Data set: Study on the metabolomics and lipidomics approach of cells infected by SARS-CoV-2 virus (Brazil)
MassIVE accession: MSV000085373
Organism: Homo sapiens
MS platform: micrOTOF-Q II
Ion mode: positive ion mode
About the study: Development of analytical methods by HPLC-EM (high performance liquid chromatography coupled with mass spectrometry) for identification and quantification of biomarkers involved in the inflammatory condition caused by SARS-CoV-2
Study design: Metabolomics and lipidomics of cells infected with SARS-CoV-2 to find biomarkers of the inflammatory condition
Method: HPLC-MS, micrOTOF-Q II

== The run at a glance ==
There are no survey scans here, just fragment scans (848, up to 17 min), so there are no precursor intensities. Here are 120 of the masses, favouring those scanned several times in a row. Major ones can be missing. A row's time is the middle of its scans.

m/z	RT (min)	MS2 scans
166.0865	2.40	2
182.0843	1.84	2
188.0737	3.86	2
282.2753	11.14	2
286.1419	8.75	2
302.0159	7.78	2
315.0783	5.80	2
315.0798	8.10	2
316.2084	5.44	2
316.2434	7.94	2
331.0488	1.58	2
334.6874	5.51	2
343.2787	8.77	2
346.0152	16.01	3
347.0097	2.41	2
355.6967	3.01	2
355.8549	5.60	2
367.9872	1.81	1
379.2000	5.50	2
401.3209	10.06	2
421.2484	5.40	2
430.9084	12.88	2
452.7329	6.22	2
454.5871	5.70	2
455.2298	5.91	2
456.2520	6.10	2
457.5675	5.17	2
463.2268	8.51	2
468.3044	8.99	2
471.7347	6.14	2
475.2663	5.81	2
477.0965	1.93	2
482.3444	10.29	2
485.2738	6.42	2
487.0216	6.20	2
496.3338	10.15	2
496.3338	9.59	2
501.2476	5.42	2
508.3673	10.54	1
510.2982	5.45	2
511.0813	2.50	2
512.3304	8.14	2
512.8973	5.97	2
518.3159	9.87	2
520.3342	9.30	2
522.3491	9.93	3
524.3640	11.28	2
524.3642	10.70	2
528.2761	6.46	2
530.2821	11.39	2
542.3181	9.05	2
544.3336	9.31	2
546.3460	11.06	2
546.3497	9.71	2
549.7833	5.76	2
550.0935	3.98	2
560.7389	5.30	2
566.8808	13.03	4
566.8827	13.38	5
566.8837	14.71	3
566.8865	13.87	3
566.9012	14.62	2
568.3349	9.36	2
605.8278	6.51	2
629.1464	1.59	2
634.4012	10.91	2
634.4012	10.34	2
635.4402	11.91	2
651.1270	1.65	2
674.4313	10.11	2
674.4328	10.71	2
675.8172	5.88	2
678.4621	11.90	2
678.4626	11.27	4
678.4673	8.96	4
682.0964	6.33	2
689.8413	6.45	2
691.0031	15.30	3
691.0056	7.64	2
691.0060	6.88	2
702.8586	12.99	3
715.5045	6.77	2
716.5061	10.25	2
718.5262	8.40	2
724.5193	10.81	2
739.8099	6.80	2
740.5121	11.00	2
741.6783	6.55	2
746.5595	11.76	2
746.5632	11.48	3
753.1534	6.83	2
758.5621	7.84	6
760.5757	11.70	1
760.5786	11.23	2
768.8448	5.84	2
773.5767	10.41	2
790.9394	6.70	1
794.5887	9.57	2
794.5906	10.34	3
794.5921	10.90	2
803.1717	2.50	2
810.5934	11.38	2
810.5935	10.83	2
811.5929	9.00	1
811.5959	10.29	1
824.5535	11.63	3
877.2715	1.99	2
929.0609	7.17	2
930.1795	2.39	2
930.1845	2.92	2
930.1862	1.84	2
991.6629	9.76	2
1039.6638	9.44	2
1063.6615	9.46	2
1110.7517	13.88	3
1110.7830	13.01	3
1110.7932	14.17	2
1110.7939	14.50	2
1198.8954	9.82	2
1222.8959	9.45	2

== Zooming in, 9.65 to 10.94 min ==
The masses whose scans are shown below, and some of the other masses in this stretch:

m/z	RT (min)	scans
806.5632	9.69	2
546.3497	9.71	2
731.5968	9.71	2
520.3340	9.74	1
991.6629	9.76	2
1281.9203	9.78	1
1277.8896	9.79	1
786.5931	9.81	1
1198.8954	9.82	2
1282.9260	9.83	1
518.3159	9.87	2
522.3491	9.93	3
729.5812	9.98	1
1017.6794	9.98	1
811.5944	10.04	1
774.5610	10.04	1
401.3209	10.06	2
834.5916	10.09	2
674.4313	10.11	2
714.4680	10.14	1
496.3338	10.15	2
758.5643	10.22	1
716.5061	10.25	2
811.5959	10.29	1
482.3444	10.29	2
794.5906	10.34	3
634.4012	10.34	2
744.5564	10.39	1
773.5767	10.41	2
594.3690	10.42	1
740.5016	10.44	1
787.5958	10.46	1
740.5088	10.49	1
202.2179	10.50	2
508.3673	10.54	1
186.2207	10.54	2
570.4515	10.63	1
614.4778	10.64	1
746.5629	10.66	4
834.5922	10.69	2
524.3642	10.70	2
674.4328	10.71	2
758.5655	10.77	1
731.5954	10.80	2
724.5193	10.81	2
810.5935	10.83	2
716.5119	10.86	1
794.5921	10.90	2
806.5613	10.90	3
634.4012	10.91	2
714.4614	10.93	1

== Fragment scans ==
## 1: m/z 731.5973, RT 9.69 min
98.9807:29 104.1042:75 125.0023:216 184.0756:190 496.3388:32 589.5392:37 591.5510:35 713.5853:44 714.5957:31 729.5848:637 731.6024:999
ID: Tentative composition C41H84N2O6P+.

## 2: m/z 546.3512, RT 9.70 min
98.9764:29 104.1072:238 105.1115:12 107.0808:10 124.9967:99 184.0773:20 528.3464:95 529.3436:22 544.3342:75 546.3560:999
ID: Probably LPC 20:3, C28H52NO7P, as [M+H]+.
Assigned peaks: m/z 104.1072 C5H14NO+; m/z 528.3464 C28H51NO6P+ (loss of H2O); m/z 546.3560 precursor

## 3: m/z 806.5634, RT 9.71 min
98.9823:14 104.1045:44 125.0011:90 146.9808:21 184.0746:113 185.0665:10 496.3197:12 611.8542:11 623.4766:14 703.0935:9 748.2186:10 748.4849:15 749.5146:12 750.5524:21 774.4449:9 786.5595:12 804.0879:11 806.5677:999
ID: Probably PC 38:6, C46H80NO8P, as [M+H]+.
Assigned peaks: m/z 496.3197 C27H47NO5P+; m/z 748.4849 C42H71NO8P+ (loss of C4H10); m/z 750.5524 C44H79O7P+•; m/z 806.5677 precursor

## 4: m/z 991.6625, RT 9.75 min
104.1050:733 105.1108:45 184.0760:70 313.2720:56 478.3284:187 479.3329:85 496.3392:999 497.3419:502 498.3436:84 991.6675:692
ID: The ion is C48H101N2O14P2+. Likely class: Glycerophospholipids.
Assigned peaks: m/z 184.0760 C12H10NO+; m/z 313.2720 C19H37O3+; m/z 991.6675 precursor

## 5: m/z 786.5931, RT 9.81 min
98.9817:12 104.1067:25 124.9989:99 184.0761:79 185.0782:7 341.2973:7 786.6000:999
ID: The ion is C44H85NO8P+. Likely class: Glycerophospholipids.
Assigned peaks: m/z 104.1067 C5H14NO+; m/z 124.9989 C2H6O4P+; m/z 184.0761 C12H10NO+; m/z 786.6000 precursor

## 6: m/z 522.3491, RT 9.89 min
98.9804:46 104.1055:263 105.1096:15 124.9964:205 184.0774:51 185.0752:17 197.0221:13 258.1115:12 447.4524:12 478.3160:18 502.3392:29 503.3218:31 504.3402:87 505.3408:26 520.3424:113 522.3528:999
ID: The ion is C26H53NO7P+.

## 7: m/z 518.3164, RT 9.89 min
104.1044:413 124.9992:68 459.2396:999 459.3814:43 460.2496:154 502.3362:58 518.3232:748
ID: The ion is C24H50NNaO7P+. A better scan would help confirm this.

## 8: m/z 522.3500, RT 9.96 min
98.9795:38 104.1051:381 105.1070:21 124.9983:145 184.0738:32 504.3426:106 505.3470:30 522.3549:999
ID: The ion is C26H53NO7P+.

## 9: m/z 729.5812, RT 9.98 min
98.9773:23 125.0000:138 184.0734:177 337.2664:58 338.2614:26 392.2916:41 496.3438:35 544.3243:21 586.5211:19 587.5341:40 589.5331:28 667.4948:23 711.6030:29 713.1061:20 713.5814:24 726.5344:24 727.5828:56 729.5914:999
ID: sphingomyelin; SM 36:2;O2; C41H81N2O6P; [M+H]+.
Assigned peaks: m/z 125.0000 C2H6O4P+; m/z 729.5914 precursor

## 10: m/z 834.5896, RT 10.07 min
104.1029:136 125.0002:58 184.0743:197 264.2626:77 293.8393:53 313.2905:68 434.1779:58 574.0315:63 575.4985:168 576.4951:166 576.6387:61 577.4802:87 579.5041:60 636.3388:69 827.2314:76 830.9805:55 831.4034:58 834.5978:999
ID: [M+H]+ of PC 40:6, C48H84NO8P (rule-based lipid annotation).
Assigned peaks: m/z 125.0002 C2H6O4P+; m/z 575.4985 C37H67O4+; m/z 576.4951 C36H66NO4+; m/z 577.4802 C36H65O5+; m/z 834.5978 precursor

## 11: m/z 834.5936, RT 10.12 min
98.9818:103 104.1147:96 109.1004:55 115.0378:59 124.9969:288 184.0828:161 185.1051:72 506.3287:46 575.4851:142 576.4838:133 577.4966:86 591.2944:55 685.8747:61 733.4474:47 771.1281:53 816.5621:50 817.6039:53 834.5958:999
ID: Tentative composition C48H85NO8P+. A better scan would help confirm this.

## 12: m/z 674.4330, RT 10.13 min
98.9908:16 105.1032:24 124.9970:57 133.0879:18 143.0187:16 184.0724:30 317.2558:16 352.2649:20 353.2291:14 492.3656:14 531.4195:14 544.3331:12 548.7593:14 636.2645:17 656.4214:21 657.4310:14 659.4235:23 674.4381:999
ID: Tentative composition C35H65NO9P+.

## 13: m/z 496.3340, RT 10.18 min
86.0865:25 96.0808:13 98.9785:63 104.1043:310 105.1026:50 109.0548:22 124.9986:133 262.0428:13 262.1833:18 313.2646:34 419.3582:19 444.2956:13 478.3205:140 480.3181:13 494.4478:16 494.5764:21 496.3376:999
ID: The ion is C24H51NO7P+.

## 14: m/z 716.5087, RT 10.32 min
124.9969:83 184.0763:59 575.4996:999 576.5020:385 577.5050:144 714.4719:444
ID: Tentative composition C35H74NO13+. The call may need more than this one scan.

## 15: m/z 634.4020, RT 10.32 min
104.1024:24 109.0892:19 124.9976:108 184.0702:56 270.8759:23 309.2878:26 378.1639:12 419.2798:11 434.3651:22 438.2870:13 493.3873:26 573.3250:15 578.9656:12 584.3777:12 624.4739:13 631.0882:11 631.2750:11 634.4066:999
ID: Tentative composition C32H61NO9P+.

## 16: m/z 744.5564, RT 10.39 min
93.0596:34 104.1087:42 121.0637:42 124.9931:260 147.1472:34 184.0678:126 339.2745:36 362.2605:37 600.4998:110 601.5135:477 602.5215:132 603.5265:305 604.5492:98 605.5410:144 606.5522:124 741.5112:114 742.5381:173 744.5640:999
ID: Tentative composition C41H78NO10+. The call may need more than this one scan.

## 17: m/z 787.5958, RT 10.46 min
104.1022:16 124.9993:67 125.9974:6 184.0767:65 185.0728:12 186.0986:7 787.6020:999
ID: Tentative composition C44H85NO8P+. The selected precursor is its M+1 isotope peak.

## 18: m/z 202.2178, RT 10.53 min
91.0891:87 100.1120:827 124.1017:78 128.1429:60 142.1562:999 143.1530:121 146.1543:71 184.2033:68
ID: Fragments with one fitting formula: 146.1543 C8H20NO+, 128.1429 C8H18N+, 100.1120 C6H14N+.

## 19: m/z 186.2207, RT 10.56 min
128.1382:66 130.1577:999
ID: The ion is C12H28N+. Likely class: Organonitrogen compounds.
Assigned peaks: m/z 130.1577 C8H20N+ (loss of C4H8)

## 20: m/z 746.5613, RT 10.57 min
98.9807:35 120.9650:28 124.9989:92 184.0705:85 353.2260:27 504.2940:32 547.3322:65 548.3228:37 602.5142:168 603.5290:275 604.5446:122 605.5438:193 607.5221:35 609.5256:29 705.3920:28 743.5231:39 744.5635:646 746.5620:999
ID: Tentative composition C41H81NO8P+.

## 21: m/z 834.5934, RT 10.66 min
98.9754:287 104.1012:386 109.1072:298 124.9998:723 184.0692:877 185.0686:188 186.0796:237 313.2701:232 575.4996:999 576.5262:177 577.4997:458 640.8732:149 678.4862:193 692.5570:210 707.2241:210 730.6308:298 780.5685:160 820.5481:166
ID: Probably PC 40:6, C48H84NO8P, as [M+H]+.

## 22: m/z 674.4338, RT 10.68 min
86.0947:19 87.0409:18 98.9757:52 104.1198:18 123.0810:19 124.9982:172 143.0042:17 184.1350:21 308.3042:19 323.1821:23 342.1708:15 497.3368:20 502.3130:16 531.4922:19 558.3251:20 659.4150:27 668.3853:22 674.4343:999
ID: Tentative composition C35H65NO9P+. A better scan would help confirm this.
Assigned peaks: m/z 123.0810 C8H11O+; m/z 124.9982 C2H6O4P+; m/z 323.1821 C18H27O5+; m/z 342.1708 C20H24NO4+; m/z 497.3368 C28H50O5P+; m/z 502.3130 C22H49NO9P+; m/z 558.3251 C29H51O8P+•; m/z 659.4150 C34H62NO9P+•; m/z 674.4343 precursor

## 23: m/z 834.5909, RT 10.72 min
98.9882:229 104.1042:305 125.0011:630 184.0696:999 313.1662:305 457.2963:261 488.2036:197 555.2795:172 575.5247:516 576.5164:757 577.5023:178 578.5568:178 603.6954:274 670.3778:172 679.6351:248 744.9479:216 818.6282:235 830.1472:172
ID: Tentative composition C48H85NO8P+.

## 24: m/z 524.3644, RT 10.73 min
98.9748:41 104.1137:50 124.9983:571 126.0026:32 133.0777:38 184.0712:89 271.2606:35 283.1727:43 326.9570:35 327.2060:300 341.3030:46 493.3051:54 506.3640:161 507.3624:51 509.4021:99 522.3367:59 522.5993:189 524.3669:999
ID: Tentative composition C26H55NO7P+.

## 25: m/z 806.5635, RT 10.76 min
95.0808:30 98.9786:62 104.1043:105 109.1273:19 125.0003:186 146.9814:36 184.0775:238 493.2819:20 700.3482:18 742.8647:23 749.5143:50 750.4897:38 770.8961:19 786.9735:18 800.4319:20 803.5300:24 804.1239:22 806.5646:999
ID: The ion is C46H81NO8P+.

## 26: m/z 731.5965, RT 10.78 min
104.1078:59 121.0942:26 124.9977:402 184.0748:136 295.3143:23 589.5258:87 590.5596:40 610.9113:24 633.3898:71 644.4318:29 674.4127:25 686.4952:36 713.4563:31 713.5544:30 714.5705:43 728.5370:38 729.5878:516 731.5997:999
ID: Tentative composition C41H84N2O6P+.

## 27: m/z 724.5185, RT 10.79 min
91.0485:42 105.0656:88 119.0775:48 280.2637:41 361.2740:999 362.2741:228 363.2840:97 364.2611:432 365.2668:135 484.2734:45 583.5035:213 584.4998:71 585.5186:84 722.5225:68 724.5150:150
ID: Likely formula C41H74NO7P ([M+H]+, ion C41H75NO7P+). Likely class: Glycerophospholipids.
Assigned peaks: m/z 280.2637 C18H34NO+; m/z 583.5035 C39H67O3+; m/z 584.4998 C38H66NO3+; m/z 585.5186 C39H69O3+

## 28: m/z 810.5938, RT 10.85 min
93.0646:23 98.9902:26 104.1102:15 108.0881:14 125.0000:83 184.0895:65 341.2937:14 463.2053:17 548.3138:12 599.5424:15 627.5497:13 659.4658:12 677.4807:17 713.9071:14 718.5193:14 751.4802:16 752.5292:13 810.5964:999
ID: Tentative composition C46H85NO8P+.

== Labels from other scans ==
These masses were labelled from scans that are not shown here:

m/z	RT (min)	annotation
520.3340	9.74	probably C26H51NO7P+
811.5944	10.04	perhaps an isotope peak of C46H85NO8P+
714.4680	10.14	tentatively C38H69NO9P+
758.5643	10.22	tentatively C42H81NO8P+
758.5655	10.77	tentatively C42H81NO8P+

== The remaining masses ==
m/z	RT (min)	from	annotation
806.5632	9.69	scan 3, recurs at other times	likely PC 38:6, C46H80NO8P [M+H]+ (perhaps background, or a peak's tail)
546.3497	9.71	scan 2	likely LPC 20:3, C28H52NO7P [M+H]+
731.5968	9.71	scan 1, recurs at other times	tentatively C41H84N2O6P+ (perhaps background, or a peak's tail)
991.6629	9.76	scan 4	C48H101N2O14P2+
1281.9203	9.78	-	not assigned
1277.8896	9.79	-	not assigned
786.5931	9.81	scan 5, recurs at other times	C44H85NO8P+ (perhaps background, or a peak's tail)
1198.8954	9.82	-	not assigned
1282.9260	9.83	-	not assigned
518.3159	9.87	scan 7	probably C24H50NNaO7P+
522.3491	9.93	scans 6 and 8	probably C26H53NO7P+
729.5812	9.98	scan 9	SM 36:2;O2, C41H81N2O6P [M+H]+
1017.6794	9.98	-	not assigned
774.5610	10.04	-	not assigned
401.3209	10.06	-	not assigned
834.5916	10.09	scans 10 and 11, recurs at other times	PC 40:6, C48H84NO8P [M+H]+ (perhaps background, or a peak's tail)
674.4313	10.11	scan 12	tentatively C35H65NO9P+
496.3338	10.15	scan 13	probably C24H51NO7P+
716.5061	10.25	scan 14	tentatively C35H74NO13+
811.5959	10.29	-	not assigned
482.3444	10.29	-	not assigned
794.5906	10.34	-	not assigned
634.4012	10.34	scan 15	tentatively C32H61NO9P+
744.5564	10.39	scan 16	tentatively C41H78NO10+
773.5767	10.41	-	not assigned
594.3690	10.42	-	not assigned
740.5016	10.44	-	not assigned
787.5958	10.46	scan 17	perhaps an isotope peak of C44H85NO8P+
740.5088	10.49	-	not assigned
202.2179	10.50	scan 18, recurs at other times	not assigned (perhaps background, or a peak's tail)
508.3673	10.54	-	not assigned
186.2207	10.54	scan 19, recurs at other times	C12H28N+ (perhaps background, or a peak's tail)
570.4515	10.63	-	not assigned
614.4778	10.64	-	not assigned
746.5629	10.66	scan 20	tentatively C41H81NO8P+
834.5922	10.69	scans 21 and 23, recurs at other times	likely PC 40:6, C48H84NO8P [M+H]+ (perhaps background, or a peak's tail)
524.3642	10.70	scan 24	tentatively C26H55NO7P+
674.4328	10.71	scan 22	tentatively C35H65NO9P+
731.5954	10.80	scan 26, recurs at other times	tentatively C41H84N2O6P+ (perhaps background, or a peak's tail)
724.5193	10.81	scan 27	probably C41H74NO7P [M+H]+
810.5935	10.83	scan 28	tentatively C46H85NO8P+
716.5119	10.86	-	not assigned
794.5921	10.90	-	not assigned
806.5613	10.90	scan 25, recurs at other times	probably C46H81NO8P+ (perhaps background, or a peak's tail)
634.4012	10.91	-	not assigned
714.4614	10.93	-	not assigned